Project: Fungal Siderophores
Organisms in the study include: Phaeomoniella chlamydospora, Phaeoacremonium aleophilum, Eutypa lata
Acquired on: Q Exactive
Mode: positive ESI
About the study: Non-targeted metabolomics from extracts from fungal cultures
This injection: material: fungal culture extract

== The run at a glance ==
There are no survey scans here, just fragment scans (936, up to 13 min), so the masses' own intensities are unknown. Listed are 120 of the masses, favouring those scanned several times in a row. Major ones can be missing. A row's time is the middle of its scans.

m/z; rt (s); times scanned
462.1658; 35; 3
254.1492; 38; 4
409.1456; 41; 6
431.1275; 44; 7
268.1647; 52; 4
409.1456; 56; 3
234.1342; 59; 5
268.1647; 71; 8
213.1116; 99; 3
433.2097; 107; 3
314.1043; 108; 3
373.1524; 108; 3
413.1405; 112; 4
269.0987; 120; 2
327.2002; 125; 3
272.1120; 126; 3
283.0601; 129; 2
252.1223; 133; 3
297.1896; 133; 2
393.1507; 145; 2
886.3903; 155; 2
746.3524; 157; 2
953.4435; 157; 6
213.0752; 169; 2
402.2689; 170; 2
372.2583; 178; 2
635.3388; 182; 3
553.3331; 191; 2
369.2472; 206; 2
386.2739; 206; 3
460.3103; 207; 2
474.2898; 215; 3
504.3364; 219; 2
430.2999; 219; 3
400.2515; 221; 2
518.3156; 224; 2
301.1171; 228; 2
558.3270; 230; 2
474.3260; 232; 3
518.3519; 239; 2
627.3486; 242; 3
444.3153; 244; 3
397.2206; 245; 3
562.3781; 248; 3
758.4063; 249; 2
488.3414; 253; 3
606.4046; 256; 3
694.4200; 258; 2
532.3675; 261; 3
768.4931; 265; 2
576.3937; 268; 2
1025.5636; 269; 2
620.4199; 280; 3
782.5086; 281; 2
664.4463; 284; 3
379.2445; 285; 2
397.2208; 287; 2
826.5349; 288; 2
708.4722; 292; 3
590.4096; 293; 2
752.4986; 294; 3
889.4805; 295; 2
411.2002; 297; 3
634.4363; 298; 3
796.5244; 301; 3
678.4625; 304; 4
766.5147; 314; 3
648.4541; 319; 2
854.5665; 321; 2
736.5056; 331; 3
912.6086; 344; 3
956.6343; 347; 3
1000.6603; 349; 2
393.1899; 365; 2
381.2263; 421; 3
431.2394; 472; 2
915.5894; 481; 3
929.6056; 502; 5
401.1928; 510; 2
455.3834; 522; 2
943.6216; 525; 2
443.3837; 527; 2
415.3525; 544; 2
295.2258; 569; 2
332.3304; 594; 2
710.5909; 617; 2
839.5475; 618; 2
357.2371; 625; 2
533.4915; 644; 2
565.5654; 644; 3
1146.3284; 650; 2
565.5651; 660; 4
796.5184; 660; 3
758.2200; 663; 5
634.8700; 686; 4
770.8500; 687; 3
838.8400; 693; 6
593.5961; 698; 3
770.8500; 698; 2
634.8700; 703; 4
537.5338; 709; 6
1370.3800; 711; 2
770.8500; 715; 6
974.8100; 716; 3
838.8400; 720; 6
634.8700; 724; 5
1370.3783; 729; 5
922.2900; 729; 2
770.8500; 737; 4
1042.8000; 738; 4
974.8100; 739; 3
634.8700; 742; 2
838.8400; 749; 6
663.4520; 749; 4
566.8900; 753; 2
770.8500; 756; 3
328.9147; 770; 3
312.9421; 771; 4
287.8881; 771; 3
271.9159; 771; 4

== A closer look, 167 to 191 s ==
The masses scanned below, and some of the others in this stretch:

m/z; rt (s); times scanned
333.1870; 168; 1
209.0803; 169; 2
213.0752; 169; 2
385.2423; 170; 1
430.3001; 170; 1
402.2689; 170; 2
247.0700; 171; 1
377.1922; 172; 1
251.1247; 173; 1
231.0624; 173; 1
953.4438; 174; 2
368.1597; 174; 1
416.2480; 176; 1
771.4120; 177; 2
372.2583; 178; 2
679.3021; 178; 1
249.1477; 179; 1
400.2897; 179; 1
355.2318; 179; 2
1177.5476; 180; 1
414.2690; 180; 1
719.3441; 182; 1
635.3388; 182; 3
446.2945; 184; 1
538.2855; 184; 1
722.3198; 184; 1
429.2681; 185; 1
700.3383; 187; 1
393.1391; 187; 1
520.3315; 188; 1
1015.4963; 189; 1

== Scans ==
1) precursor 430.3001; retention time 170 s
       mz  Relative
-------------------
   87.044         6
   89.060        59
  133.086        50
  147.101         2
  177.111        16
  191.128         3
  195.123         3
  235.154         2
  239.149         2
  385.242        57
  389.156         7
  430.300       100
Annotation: Ion formula probably C19H44NO9+. (p = 0.68).
Assigned peaks:
- 430.300 = C19H44NO9+ (precursor)
- 385.242 = C17H37O9+ loss of C2H7N
- 195.123 = C8H19O5+
- 191.128 = C9H19O4+
- 177.111 = C8H17O4+
- 133.086 = C6H13O3+
- 89.060 = C4H9O2+
- 87.044 = C4H7O2+
Chance of each structure for C19H40O9 [M+NH4]+:
- CC(C)OCCOCCOCCOCCOCCOCCOCCOCCO 12%
- CCCOCCOCCOCCOCCOCCOCCOCCOCCO 4%
- something else 84%

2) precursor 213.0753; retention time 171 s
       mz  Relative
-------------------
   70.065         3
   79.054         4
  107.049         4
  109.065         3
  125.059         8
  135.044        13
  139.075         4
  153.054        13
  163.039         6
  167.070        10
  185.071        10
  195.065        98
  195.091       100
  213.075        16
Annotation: Ion C10H13O5+, likely [M+H]+ of C10H12O5; structure open. (p = 0.91).
Assigned peaks:
- 213.075 = C10H13O5+ (precursor)
- 195.065 = C10H11O4+ loss of H2O
- 167.070 = C9H11O3+ loss of CH2O2
- 163.039 = C9H7O3+
- 153.054 = C8H9O3+ loss of C2H4O2
- 139.075 = C8H11O2+ loss of C2H2O3
- 135.044 = C8H7O2+ loss of C2H6O3
- 125.059 = C7H9O2+ loss of C3H4O3
- 79.054 = C6H7+

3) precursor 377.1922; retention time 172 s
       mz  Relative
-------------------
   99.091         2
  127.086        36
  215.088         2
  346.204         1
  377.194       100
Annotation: By mass alone: 127.086 C6H11N2O+, 99.091 C5H11N2+. Candidate ion formulas, none certain: C17H25N6O4+, score 0.32. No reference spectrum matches.

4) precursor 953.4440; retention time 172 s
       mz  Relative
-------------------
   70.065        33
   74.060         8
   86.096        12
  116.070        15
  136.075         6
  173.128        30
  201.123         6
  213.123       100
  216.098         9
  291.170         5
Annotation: By mass alone: 173.128 C8H17N2O2+, 136.075 C8H10NO+, 116.070 C5H10NO2+, 86.096 C5H12N+, 74.060 C3H8NO+, 70.065 C4H8N+. No formula scored well. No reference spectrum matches.

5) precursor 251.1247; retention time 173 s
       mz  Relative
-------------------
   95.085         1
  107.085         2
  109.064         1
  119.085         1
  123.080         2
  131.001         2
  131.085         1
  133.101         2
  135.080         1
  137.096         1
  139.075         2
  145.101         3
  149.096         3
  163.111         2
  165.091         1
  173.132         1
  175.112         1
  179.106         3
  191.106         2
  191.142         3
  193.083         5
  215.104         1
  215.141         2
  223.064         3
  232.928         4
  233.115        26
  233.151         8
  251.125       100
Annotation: Ion C12H20NaO4+, likely [M+Na]+ of C12H20O4; structure open. (p = 0.84).
Assigned peaks:
- 251.125 = C12H20NaO4+ (precursor)
- 233.115 = C12H18NaO3+ loss of H2O
- 193.083 = C9H14NaO3+ loss of C3H6O
- 191.106 = C12H15O2+
- 179.106 = C11H15O2+
- 163.111 = C11H15O+
- 149.096 = C10H13O+
- 145.101 = C11H13+
- 139.075 = C8H11O2+
- 137.096 = C9H13O+
- 133.101 = C10H13+
- 131.085 = C10H11+
- 123.080 = C8H11O+
- 119.085 = C9H11+
- 107.085 = C8H11+
- 95.085 = C7H11+

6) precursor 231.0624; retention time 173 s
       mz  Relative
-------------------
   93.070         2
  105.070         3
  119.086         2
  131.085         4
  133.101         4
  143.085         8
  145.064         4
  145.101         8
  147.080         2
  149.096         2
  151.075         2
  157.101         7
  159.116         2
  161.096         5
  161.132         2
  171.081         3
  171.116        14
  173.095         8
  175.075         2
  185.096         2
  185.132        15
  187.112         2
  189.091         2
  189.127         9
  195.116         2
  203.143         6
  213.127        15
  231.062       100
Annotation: The ion is C11H12NaO4+. Another ion of the same compound would help confirm this.

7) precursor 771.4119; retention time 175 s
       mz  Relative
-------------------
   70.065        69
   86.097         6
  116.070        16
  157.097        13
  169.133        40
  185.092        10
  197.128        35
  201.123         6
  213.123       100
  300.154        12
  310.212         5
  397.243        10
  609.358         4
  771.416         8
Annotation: Ion C35H59N6O13+, likely [M+H]+ of C35H58N6O13; structure open. (p = 0.83). Likely class: Carboxylic acids and derivatives. A better scan would help confirm this.
Assigned peaks:
- 771.416 = C35H59N6O13+ (precursor)
- 310.212 = C16H28N3O3+
- 300.154 = C13H22N3O5+
- 213.123 = C10H17N2O3+
- 201.123 = C9H17N2O3+
- 197.128 = C10H17N2O2+
- 185.092 = C8H13N2O3+
- 169.133 = C9H17N2O+
- 157.097 = C7H13N2O2+
- 116.070 = C5H10NO2+
- 86.097 = C5H12N+
- 70.065 = C4H8N+
Chance of each structure for C35H58N6O13 [M+H]+:
- CC(=CC(=O)N(O)CCCC1N=C(O)C(CCCN(O)C(=O)C=C(C)CCOC(=O)C(CCCN(O)C(=O)C=C(C)CCO)[N+](C)(C)[O-])N=C1O)CCO (in silico) 14%
- CC(=O)NC(CCCN(O)C(=O)C=C(C)CCO)C(=O)OCCC(C)CC(=O)N(O)CCCC1N=C(O)C(CCCN(O)C(=O)C=C(C)CCO)N=C1O (in silico) 3%
- something else 83%

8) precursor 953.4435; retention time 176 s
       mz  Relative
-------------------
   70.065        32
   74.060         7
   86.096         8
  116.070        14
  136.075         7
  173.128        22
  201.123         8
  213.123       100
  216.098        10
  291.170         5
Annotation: By mass alone: 173.128 C8H17N2O2+, 136.075 C8H10NO+, 116.070 C5H10NO2+, 86.096 C5H12N+, 74.060 C3H8NO+, 70.065 C4H8N+. No formula scored well. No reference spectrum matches.

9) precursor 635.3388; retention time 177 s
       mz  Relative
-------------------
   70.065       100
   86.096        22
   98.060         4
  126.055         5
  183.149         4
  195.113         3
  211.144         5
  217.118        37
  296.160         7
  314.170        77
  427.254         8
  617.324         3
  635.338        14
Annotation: Ion C30H47N6O9+, likely [M+H]+ of C30H46N6O9; structure open. (p = 0.79).
Assigned peaks:
- 635.338 = C30H47N6O9+ (precursor)
- 427.254 = C20H35N4O6+
- 314.170 = C14H24N3O5+
- 296.160 = C14H22N3O4+
- 217.118 = C9H17N2O4+
- 211.144 = C11H19N2O2+
- 183.149 = C10H19N2O+
- 126.055 = C6H8NO2+
- 86.096 = C5H12N+
- 70.065 = C4H8N+
Chance of each structure for C30H46N6O9 [M+H]+:
- CC(C)CC(NC(=O)C1CCCN1C(=O)C1CCC(=O)N1)C(=O)N1CCCC1C(=O)N1CCCC1C(=O)NC(C(=O)O)C(C)O (in silico) 12%
- something else 88%

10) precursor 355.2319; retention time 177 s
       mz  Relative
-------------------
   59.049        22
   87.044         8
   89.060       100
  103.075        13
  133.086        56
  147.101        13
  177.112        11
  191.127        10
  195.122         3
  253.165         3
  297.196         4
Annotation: Ion C16H35O8+, likely [M+H]+ of C16H34O8; structure open. (p = 0.98).
Assigned peaks:
- 191.127 = C9H19O4+
- 177.112 = C8H17O4+
- 147.101 = C7H15O3+
- 133.086 = C6H13O3+
- 103.075 = C5H11O2+
- 89.060 = C4H9O2+
- 87.044 = C4H7O2+
- 59.049 = C3H7O+
Chance of each structure for C16H34O8 [M+H]+:
- COCCOCCOCCOCCOCCOCCOCCOC 23%
- COCCOCCOCCOCCOCCOCCOCCCO 5%
- something else 72%

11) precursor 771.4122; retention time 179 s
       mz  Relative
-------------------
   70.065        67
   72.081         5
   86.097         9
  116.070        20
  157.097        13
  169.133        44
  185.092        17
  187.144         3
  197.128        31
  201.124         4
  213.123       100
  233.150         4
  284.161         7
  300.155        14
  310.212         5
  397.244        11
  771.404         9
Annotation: The ion is C35H59N6O13+. (p = 0.97). Likely class: Carboxylic acids and derivatives. A better scan would help confirm this.
Assigned peaks:
- 771.404 = C35H59N6O13+ (precursor)
- 397.244 = C19H33N4O5+
- 310.212 = C16H28N3O3+
- 300.155 = C13H22N3O5+
- 213.123 = C10H17N2O3+
- 201.124 = C9H17N2O3+
- 197.128 = C10H17N2O2+
- 185.092 = C8H13N2O3+
- 169.133 = C9H17N2O+
- 157.097 = C7H13N2O2+
- 116.070 = C5H10NO2+
- 86.097 = C5H12N+
- 72.081 = C4H10N+
- 70.065 = C4H8N+

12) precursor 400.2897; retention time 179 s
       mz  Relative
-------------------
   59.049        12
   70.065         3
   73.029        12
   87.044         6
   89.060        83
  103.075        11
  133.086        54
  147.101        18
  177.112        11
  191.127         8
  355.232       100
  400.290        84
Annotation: Ion formula probably C18H42NO8+. (p = 0.51).
Assigned peaks:
- 400.290 = C18H42NO8+ (precursor)
- 355.232 = C16H35O8+ loss of C2H7N
- 191.127 = C9H19O4+
- 177.112 = C8H17O4+
- 147.101 = C7H15O3+
- 133.086 = C6H13O3+
- 103.075 = C5H11O2+
- 89.060 = C4H9O2+
- 87.044 = C4H7O2+
- 73.029 = C3H5O2+
- 59.049 = C3H7O+

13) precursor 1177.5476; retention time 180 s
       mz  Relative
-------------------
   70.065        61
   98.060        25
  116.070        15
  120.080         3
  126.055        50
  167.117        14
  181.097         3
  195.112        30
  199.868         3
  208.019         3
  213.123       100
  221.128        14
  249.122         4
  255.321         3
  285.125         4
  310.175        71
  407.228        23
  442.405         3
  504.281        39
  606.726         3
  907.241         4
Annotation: By mass alone: 167.117 C9H15N2O+, 126.055 C6H8NO2+, 116.070 C5H10NO2+, 98.060 C5H8NO+, 70.065 C4H8N+. No formula scored well. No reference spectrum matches.

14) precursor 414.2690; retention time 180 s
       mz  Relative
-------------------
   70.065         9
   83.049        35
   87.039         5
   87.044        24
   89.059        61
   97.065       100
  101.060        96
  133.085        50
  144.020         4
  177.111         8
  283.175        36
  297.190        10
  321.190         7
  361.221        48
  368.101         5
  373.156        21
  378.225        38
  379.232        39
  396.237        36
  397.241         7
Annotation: Ion formula probably C18H40NO9+. This spectrum alone may not be enough to confirm it. (p = 0.52).
Assigned peaks:
- 379.232 = C18H35O8+ loss of H2O + NH3
- 361.221 = C18H33O7+ loss of 2 H2O + NH3
- 321.190 = C15H29O7+
- 297.190 = C13H29O7+
- 283.175 = C12H27O7+
- 177.111 = C8H17O4+
- 133.085 = C6H13O3+
- 101.060 = C5H9O2+
- 97.065 = C6H9O+
- 89.059 = C4H9O2+
- 87.044 = C4H7O2+
- 83.049 = C5H7O+

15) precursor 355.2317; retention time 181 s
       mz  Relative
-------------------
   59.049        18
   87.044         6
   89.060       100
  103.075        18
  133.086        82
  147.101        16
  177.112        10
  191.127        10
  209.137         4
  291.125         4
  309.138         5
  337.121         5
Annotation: Ion C16H35O8+, likely [M+H]+ of C16H34O8; structure open. (p = 0.98). Likely class: Organooxygen compounds.
Assigned peaks:
- 191.127 = C9H19O4+
- 177.112 = C8H17O4+
- 147.101 = C7H15O3+
- 133.086 = C6H13O3+
- 103.075 = C5H11O2+
- 89.060 = C4H9O2+
- 87.044 = C4H7O2+
- 59.049 = C3H7O+
Chance of each structure for C16H34O8 [M+H]+:
- COCCOCCOCCOCCOCCOCCOCCOC 23%
- COCCOCCOCCOCCOCCOCCOCCCO 5%
- something else 72%

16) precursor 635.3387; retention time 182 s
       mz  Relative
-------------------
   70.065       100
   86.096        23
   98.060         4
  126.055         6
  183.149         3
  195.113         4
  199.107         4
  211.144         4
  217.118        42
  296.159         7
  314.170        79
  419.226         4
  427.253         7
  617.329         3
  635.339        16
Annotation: Ion C30H47N6O9+, likely [M+H]+ of C30H46N6O9; structure open. (p = 0.79).
Assigned peaks:
- 635.339 = C30H47N6O9+ (precursor)
- 427.253 = C20H35N4O6+
- 419.226 = C20H35O9+
- 314.170 = C14H24N3O5+
- 296.159 = C14H22N3O4+
- 217.118 = C9H17N2O4+
- 211.144 = C11H19N2O2+
- 195.113 = C10H15N2O2+
- 126.055 = C6H8NO2+
- 86.096 = C5H12N+
- 70.065 = C4H8N+
Chance of each structure for C30H46N6O9 [M+H]+:
- CC(C)CC(NC(=O)C1CCCN1C(=O)C1CCC(=O)N1)C(=O)N1CCCC1C(=O)N1CCCC1C(=O)NC(C(=O)O)C(C)O (in silico) 12%
- something else 88%

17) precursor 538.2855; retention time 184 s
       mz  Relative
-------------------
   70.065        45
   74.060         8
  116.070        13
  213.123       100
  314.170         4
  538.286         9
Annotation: By mass alone: 116.070 C5H10NO2+, 74.060 C3H8NO+, 70.065 C4H8N+. No formula scored well. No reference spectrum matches.

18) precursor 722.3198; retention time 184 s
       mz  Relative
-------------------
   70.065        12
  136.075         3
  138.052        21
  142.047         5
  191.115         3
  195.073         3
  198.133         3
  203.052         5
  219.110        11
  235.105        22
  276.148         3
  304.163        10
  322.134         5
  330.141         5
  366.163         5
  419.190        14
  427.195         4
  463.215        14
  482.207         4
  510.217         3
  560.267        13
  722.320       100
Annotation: Losses from the precursor: C6H10O5 to 560.267. By mass alone: 70.065 C4H8N+. No formula scored well. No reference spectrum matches.

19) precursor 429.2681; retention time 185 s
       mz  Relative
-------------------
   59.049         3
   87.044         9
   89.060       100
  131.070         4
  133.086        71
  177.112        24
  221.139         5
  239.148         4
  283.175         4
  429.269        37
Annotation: Ion C19H41O10+, likely [M+H]+ of C19H40O10; structure open. (p = 0.85).
Assigned peaks:
- 429.269 = C19H41O10+ (precursor)
- 283.175 = C12H27O7+
- 239.148 = C10H23O6+
- 221.139 = C10H21O5+
- 177.112 = C8H17O4+
- 133.086 = C6H13O3+
- 89.060 = C4H9O2+
- 87.044 = C4H7O2+
Chance of each structure for C19H40O10 [M+H]+:
- CC(O)COCCOCCOCCOCCOCCOCCOCCOCCO 13%
- CC(CO)OCCOCCOCCOCCOCCOCCOCCOCCO (in silico) 6%
- OCCCOCCOCCOCCOCCOCCOCCOCCOCCO (in silico) 4%
- nonaethylene glycol monomethyl ether, COCCOCCOCCOCCOCCOCCOCCOCCOCCO 4%
- something else 73%

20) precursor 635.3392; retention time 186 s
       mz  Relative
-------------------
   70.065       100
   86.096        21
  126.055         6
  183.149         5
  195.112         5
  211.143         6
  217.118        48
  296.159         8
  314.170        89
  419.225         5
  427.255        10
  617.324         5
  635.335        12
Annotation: Ion C30H47N6O9+, likely [M+H]+ of C30H46N6O9; structure open. (p = 0.78).
Assigned peaks:
- 635.335 = C30H47N6O9+ (precursor)
- 419.225 = C16H31N6O7+
- 314.170 = C14H24N3O5+
- 296.159 = C14H22N3O4+
- 217.118 = C9H17N2O4+
- 211.143 = C11H19N2O2+
- 195.112 = C10H15N2O2+
- 183.149 = C10H19N2O+
- 126.055 = C6H8NO2+
- 86.096 = C5H12N+
- 70.065 = C4H8N+
Chance of each structure for C30H46N6O9 [M+H]+:
- CC(C)CC(NC(=O)C1CCCN1C(=O)C1CCC(=O)N1)C(=O)N1CCCC1C(=O)N1CCCC1C(=O)NC(C(=O)O)C(C)O (in silico) 12%
- something else 88%

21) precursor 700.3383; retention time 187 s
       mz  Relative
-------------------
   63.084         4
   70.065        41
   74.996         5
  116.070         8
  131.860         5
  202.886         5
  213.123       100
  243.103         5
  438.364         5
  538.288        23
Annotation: Losses from the precursor: C6H10O5 to 538.288. By mass alone: 116.070 C5H10NO2+, 70.065 C4H8N+. No formula scored well. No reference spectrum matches.

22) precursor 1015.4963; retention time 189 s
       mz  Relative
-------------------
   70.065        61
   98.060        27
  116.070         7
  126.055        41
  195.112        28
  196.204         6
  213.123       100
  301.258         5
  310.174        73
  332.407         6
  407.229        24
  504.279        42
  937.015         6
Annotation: By mass alone: 126.055 C6H8NO2+, 116.070 C5H10NO2+, 98.060 C5H8NO+, 70.065 C4H8N+. No formula scored well. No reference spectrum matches.

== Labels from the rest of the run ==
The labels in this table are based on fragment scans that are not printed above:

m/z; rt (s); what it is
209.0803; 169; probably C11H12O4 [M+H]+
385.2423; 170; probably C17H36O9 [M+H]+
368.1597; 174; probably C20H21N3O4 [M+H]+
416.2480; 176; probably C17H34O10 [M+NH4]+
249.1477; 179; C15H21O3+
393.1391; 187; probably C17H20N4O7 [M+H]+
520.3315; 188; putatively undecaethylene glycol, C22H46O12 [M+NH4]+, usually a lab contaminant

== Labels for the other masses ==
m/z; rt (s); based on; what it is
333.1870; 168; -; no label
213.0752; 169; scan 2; probably C10H12O5 [M+H]+
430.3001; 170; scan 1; tentatively C19H44NO9+
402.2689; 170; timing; probably [M+NH4]+ of the molecule that gives 385.2423 (C17H36O9)
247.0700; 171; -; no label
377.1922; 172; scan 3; no label
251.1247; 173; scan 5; probably C12H20O4 [M+Na]+
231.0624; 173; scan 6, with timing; probably [M+Na]+ of the molecule that gives 209.0803 (C11H12O4)
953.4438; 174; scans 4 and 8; no label
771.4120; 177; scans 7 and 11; probably C35H58N6O13 [M+H]+
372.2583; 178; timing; probably [M+NH4]+ of the molecule that gives 355.2318 (C16H34O8)
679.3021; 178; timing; probably [M+2Na-H]+ of the molecule that gives 635.3388 (C30H46N6O9)
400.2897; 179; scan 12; tentatively C18H42NO8+
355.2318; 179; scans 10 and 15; probably C16H34O8 [M+H]+
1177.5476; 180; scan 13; no label
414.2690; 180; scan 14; tentatively C18H40NO9+
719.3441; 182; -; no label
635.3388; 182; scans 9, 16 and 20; probably C30H46N6O9 [M+H]+
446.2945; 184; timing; probably [M+NH4]+ of the molecule that gives 429.2681 (C19H40O10)
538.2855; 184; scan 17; no label
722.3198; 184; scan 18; no label
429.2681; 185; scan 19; probably C19H40O10 [M+H]+
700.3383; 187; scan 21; no label
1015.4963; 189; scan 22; no label

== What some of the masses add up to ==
- At 169 s, 2 masses probably come from one molecule, C11H12O4: 209.0803 [M+H]+ and 231.0624 [M+Na]+.
- At 170 s, 2 masses probably come from one molecule, C17H36O9: 385.2423 [M+H]+ and 402.2689 [M+NH4]+.
- At 179 s, 2 masses probably come from one molecule, C16H34O8: 355.2318 [M+H]+ and 372.2583 [M+NH4]+.
- At 182 s, 2 masses probably come from one molecule, C30H46N6O9: 635.3388 [M+H]+ and 679.3021 [M+2Na-H]+.
- At 185 s, 2 masses probably come from one molecule, C19H40O10: 429.2681 [M+H]+ and 446.2945 [M+NH4]+.